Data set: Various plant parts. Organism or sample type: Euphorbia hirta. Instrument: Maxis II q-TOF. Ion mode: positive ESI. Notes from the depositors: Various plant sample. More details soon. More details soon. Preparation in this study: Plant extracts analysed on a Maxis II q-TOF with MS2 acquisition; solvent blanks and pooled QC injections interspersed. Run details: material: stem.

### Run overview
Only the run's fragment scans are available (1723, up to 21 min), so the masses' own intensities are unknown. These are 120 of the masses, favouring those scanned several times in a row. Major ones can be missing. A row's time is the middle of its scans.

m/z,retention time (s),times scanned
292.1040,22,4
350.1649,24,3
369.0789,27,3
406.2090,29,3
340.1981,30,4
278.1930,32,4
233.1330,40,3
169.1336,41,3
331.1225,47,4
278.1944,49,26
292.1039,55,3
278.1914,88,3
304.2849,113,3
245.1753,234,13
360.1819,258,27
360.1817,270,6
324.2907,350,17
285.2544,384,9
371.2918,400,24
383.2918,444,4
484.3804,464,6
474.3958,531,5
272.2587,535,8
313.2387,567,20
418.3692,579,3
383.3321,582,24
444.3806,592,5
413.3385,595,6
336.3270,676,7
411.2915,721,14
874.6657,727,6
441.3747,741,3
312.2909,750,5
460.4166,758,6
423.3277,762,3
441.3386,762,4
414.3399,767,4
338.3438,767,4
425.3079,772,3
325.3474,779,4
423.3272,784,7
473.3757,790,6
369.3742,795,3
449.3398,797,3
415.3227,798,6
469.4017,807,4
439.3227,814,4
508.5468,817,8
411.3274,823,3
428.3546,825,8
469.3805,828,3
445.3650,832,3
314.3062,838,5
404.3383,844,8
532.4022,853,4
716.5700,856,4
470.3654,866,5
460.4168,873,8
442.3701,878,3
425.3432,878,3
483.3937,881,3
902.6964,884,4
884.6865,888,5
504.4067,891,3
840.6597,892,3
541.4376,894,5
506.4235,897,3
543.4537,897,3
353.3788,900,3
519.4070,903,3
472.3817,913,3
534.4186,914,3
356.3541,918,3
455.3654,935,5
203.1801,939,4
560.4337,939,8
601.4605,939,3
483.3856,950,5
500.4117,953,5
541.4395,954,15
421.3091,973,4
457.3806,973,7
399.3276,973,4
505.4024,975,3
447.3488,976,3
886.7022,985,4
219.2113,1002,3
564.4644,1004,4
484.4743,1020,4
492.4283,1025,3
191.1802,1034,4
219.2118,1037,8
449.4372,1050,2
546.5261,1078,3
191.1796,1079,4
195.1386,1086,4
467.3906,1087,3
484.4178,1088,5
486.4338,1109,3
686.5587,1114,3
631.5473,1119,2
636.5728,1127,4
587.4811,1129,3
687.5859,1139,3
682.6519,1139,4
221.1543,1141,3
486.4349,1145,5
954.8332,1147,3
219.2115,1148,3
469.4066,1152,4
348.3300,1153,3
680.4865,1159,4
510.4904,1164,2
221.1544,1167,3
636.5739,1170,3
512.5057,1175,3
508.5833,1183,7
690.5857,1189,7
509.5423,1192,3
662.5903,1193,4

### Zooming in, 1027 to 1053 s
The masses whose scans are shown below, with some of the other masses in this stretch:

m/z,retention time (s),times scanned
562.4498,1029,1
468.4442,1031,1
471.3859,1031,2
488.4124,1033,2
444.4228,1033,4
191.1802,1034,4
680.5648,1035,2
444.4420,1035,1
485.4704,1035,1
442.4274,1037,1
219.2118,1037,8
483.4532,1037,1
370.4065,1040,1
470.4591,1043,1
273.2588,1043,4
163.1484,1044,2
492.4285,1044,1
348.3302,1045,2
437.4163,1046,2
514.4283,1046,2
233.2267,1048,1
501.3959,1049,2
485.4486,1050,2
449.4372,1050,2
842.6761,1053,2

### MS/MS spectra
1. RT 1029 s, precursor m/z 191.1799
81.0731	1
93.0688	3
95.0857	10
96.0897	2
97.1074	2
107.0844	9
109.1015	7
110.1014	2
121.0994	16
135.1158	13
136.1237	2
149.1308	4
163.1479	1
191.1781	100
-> Best ion formula, uncertain: C14H23+. A better scan would help confirm this. Confidence 0.88.
Peak assignments:
- 191.1781 = precursor
- 163.1479 = C12H19+ loss of C2H4
- 109.1015 = C8H13+ loss of C6H10
- 107.0844 = C8H11+ loss of C6H12
- 95.0857 = C7H11+ loss of C7H12
- 93.0688 = C7H9+ loss of C7H14

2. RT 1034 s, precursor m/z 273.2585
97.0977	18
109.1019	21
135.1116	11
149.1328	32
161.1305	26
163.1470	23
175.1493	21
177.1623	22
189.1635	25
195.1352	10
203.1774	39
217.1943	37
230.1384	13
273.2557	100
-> Composition C20H33+; not identified further.

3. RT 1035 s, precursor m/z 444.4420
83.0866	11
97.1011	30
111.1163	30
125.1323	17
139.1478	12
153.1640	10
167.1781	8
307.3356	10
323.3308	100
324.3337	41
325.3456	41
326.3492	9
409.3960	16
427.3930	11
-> Ion C27H58NO3+, likely [M+NH4]+ of C27H54O3; structure open. Some main peaks are unassigned, so the spectrum may be mixed.

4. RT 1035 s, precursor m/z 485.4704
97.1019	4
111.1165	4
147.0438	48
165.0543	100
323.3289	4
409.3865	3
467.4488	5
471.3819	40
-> Composition C29H61N2O3+; not identified further. Another ion of the same compound would help confirm this.

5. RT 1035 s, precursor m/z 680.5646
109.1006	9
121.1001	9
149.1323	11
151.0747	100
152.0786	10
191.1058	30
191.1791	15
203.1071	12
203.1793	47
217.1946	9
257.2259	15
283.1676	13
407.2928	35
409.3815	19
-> Candidate ion formulas, none certain: C44H74NO4+, score 0.70. Assuming C44H74NO4+: peaks explained: 409.3815 C30H49+, 407.2928 C28H39O2+, 283.1676 C19H23O2+, 257.2259 C19H29+, 217.1946 C16H25+, 203.1793 C15H23+, 203.1071 C13H15O2+, 191.1791 C14H23+, 191.1058 C12H15O2+, 151.0747 C9H11O2+, 109.1006 C8H13+.

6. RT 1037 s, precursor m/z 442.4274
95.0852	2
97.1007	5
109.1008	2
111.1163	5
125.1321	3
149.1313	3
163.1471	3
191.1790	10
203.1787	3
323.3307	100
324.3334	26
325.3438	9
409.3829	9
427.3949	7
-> Ion C27H56NO3+, likely [M+NH4]+ of C27H52O3; structure open. Confidence 0.78.
Peak assignments:
- 325.3438 = C22H45O+
- 323.3307 = C22H43O+
- 191.1790 = C14H23+
- 111.1163 = C8H15+
- 97.1007 = C7H13+

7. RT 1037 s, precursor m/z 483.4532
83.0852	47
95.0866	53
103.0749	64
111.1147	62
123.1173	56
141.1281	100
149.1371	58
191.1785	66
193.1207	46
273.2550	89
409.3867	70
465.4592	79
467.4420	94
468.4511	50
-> Best ion formula, uncertain: C29H59N2O3+. Another ion of the same compound would help confirm this.

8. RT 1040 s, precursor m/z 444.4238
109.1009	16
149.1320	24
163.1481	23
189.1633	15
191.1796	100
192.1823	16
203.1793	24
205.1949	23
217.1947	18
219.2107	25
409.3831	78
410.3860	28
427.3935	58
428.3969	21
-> Composition C30H54NO+; not identified further. Confidence 1.00.
Peak assignments:
- 427.3935 = C30H51O+ loss of NH3
- 409.3831 = C30H49+ loss of H2O + NH3
- 219.2107 = C16H27+
- 217.1947 = C16H25+
- 205.1949 = C15H25+
- 203.1793 = C15H23+
- 191.1796 = C14H23+
- 189.1633 = C14H21+
- 163.1481 = C12H19+
- 109.1009 = C8H13+

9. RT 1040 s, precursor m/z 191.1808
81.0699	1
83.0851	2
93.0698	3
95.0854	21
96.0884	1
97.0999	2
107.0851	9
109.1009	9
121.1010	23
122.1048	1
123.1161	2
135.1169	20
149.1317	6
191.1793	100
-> Composition C14H23+; not identified further. Confidence 1.00.
Peak assignments:
- 191.1793 = precursor
- 109.1009 = C8H13+ loss of C6H10
- 107.0851 = C8H11+ loss of C6H12
- 97.0999 = C7H13+ loss of C7H10
- 95.0854 = C7H11+ loss of C7H12
- 93.0698 = C7H9+ loss of C7H14
- 83.0851 = C6H11+
- 81.0699 = C6H9+

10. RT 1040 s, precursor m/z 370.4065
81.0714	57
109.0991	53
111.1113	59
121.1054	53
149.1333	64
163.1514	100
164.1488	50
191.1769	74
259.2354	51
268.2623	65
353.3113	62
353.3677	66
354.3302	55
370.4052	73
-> Not annotated.

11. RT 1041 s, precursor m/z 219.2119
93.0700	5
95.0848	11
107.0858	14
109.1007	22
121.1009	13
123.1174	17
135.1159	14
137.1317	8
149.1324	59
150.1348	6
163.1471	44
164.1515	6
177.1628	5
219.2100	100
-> Composition C16H27+; not identified further. Confidence 1.00.
Peak assignments:
- 219.2100 = precursor
- 177.1628 = C13H21+ loss of C3H6
- 163.1471 = C12H19+ loss of C4H8
- 137.1317 = C10H17+ loss of C6H10
- 109.1007 = C8H13+
- 107.0858 = C8H11+
- 95.0848 = C7H11+
- 93.0700 = C7H9+

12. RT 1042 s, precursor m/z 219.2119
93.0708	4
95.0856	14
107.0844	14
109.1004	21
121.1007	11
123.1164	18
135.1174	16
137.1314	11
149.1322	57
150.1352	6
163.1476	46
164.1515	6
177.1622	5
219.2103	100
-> Composition C16H27+; not identified further. Confidence 1.00.
Peak assignments:
- 219.2103 = precursor
- 177.1622 = C13H21+ loss of C3H6
- 163.1476 = C12H19+ loss of C4H8
- 137.1314 = C10H17+ loss of C6H10
- 109.1004 = C8H13+
- 107.0844 = C8H11+
- 95.0856 = C7H11+

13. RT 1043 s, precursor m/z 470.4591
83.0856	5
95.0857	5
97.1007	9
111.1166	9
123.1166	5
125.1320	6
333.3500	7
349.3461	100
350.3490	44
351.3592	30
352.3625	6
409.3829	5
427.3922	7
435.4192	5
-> Ion C29H60NO3+, likely [M+NH4]+ of C29H56O3; structure open. Some main peaks are unassigned, so the spectrum may be mixed.

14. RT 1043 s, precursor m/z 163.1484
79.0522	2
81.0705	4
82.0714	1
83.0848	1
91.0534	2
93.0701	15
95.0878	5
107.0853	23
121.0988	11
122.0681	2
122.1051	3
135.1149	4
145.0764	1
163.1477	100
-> Composition C12H19+; not identified further. A better scan would help confirm this. Confidence 0.98.
Peak assignments:
- 163.1477 = precursor
- 107.0853 = C8H11+ loss of C4H8
- 93.0701 = C7H9+ loss of C5H10
- 91.0534 = C7H7+ loss of C5H12
- 83.0848 = C6H11+ loss of C6H8
- 81.0705 = C6H9+ loss of C6H10

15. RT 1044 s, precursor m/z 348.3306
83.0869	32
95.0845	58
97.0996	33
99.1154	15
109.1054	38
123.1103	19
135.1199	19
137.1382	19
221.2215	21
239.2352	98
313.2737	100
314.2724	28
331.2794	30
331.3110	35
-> Low-mass fragments fit 95.0845 C7H11+.

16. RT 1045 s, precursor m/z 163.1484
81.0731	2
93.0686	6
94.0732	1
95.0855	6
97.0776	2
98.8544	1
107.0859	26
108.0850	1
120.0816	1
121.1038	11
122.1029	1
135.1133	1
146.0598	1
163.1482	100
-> Composition C12H19+; not identified further. A better scan would help confirm this. Confidence 0.98.
Peak assignments:
- 163.1482 = precursor
- 107.0859 = C8H11+ loss of C4H8
- 95.0855 = C7H11+ loss of C5H8
- 93.0686 = C7H9+ loss of C5H10

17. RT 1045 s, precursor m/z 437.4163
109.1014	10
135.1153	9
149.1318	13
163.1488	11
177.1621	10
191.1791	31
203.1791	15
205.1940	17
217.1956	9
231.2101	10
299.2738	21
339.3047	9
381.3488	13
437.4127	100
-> Candidate ion formulas, none certain: C32H53+, score 0.74. Assuming C32H53+: fragments: 381.3488 C28H45+, 339.3047 C25H39+, 299.2738 C22H35+, 231.2101 C17H27+, 205.1940 C15H25+, 203.1791 C15H23+, 191.1791 C14H23+, 177.1621 C13H21+, 109.1014 C8H13+.

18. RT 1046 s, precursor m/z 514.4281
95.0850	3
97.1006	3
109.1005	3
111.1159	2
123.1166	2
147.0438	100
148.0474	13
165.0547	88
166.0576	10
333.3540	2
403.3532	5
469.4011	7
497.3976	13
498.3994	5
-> Precursor ion composition C33H56NO3+; no structure assigned.
Peak assignments:
- 497.3976 = C33H53O3+ loss of NH3
- 469.4011 = C32H53O2+ loss of CH3NO
- 403.3532 = C27H47O2+
- 165.0547 = C9H9O3+
- 147.0438 = C9H7O2+

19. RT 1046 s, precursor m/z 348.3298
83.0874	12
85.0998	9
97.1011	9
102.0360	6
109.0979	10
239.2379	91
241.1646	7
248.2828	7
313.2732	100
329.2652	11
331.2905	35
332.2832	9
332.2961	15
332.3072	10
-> Low-mass fragments fit 97.1011 C7H13+.

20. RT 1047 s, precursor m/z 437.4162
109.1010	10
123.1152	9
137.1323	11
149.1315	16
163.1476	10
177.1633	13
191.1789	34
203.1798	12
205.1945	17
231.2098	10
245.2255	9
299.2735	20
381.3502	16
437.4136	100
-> Candidate ion formulas, none certain: C32H53+, score 0.83. Assuming C32H53+: peaks explained: 381.3502 C28H45+, 299.2735 C22H35+, 245.2255 C18H29+, 231.2098 C17H27+, 205.1945 C15H25+, 203.1798 C15H23+, 191.1789 C14H23+, 177.1633 C13H21+, 163.1476 C12H19+, 137.1323 C10H17+, 109.1010 C8H13+. Losses from the precursor: C4H8 to 381.3502.

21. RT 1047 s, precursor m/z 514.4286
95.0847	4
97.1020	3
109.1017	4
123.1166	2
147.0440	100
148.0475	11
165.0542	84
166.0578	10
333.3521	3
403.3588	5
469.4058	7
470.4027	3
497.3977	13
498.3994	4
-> Candidate ion formulas, none certain: C33H56NO3+, score 0.69. If right, neutral C33H55NO3, [M+H]+. Assuming C33H56NO3+: assigned ions: 497.3977 C33H53O3+, 165.0542 C9H9O3+, 147.0440 C9H7O2+. Losses from the precursor: NH3 to 497.3977.

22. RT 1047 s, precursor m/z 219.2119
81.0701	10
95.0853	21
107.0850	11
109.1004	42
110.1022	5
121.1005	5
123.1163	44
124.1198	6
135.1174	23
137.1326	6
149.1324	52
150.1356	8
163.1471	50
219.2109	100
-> Composition C16H27+; not identified further. Confidence 1.00.
Peak assignments:
- 219.2109 = precursor
- 163.1471 = C12H19+ loss of C4H8
- 137.1326 = C10H17+ loss of C6H10
- 109.1004 = C8H13+
- 107.0850 = C8H11+
- 95.0853 = C7H11+
- 81.0701 = C6H9+

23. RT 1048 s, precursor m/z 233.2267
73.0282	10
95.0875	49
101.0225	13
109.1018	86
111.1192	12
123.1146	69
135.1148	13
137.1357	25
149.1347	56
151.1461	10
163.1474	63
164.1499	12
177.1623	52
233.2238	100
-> Losses from the precursor: C4H8 to 177.1623. Low-mass fragments fit 163.1474 C12H19+.

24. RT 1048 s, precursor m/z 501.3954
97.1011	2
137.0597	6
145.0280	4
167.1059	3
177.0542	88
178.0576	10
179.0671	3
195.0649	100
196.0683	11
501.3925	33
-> Composition C32H53O4+; not identified further. Confidence 0.91. Class: Cinnamic acids and derivatives.
Peak assignments:
- 501.3925 = precursor
- 195.0649 = C10H11O4+
- 177.0542 = C10H9O3+
- 145.0280 = C9H5O2+
- 137.0597 = C8H9O2+

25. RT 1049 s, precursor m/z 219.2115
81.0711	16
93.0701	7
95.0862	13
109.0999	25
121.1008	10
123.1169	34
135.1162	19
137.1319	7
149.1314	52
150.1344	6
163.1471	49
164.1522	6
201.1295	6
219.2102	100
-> Composition C16H27+; not identified further. Confidence 1.00.
Peak assignments:
- 219.2102 = precursor
- 163.1471 = C12H19+ loss of C4H8
- 137.1319 = C10H17+ loss of C6H10
- 109.0999 = C8H13+
- 93.0701 = C7H9+

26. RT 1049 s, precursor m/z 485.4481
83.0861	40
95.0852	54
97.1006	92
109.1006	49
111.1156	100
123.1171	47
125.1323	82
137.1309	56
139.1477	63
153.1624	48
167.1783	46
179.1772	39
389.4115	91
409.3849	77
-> Best ion formula, uncertain: C32H57N2O+. Another ion of the same compound would help confirm this. Confidence 0.67.
Peak assignments:
- 389.4115 = C28H53+ loss of C4H4N2O
- 167.1783 = C12H23+
- 153.1624 = C11H21+
- 139.1477 = C10H19+
- 125.1323 = C9H17+
- 111.1156 = C8H15+
- 109.1006 = C8H13+
- 97.1006 = C7H13+
- 95.0852 = C7H11+
- 83.0861 = C6H11+

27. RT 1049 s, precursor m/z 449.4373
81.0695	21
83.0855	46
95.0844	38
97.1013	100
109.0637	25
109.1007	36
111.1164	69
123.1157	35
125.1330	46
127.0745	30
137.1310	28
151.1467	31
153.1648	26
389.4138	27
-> Best ion formula, uncertain: C30H57O2+. A better scan would help confirm this. Confidence 0.74.
Peak assignments:
- 389.4138 = C28H53+ loss of C2H4O2
- 151.1467 = C11H19+
- 137.1310 = C10H17+
- 127.0745 = C7H11O2+
- 111.1164 = C8H15+
- 109.1007 = C8H13+
- 109.0637 = C7H9O+
- 97.1013 = C7H13+
- 95.0844 = C7H11+
- 83.0855 = C6H11+
- 81.0695 = C6H9+

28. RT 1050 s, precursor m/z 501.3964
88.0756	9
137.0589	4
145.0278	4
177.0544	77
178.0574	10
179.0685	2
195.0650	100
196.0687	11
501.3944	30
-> Composition C32H53O4+; not identified further. Confidence 0.91. Class: Cinnamic acids and derivatives.
Peak assignments:
- 501.3944 = precursor
- 195.0650 = C10H11O4+
- 177.0544 = C10H9O3+
- 137.0589 = C8H9O2+

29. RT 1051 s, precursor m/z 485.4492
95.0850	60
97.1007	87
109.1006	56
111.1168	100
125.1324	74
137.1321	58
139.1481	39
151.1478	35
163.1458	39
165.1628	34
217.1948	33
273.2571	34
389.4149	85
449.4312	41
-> Best ion formula, uncertain: C32H57N2O+. Another ion of the same compound would help confirm this. Confidence 0.60.
Peak assignments:
- 389.4149 = C28H53+ loss of C4H4N2O
- 273.2571 = C20H33+
- 217.1948 = C16H25+
- 165.1628 = C12H21+
- 151.1478 = C11H19+
- 139.1481 = C10H19+
- 137.1321 = C10H17+
- 125.1324 = C9H17+
- 111.1168 = C8H15+
- 109.1006 = C8H13+
- 97.1007 = C7H13+
- 95.0850 = C7H11+

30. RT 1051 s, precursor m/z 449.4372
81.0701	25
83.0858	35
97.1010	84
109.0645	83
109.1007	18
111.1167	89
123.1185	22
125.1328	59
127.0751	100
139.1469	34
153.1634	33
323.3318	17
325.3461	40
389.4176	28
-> Best ion formula, uncertain: C30H57O2+. Confidence 0.76.
Peak assignments:
- 325.3461 = C22H45O+
- 153.1634 = C11H21+
- 139.1469 = C10H19+
- 127.0751 = C7H11O2+
- 125.1328 = C9H17+
- 111.1167 = C8H15+
- 109.1007 = C8H13+
- 109.0645 = C7H9O+
- 97.1010 = C7H13+
- 83.0858 = C6H11+
- 81.0701 = C6H9+

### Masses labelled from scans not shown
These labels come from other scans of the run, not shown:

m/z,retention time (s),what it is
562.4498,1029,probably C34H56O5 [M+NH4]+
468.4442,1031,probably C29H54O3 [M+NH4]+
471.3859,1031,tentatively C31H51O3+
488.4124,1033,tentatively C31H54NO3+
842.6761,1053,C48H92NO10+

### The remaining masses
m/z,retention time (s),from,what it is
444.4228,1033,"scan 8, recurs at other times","C30H54NO+ (perhaps background, or a peak's tail)"
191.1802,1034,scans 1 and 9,tentatively C14H23+
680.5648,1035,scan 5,unknown
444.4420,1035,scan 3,probably C27H54O3 [M+NH4]+ (the spectrum may be mixed)
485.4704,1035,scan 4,probably C29H61N2O3+
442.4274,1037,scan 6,probably C27H52O3 [M+NH4]+
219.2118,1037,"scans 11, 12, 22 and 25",C16H27+
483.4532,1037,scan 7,tentatively C29H59N2O3+
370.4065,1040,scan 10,unknown
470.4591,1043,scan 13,probably C29H56O3 [M+NH4]+ (the spectrum may be mixed)
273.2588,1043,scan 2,probably C20H33+
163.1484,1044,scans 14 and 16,probably C12H19+
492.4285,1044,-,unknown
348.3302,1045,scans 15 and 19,unknown
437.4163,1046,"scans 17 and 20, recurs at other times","unknown (perhaps background, or a peak's tail)"
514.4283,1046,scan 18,C33H56NO3+
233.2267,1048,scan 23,unknown
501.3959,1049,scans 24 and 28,C32H53O4+
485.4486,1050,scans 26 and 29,tentatively C32H57N2O+
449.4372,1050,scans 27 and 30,tentatively C30H57O2+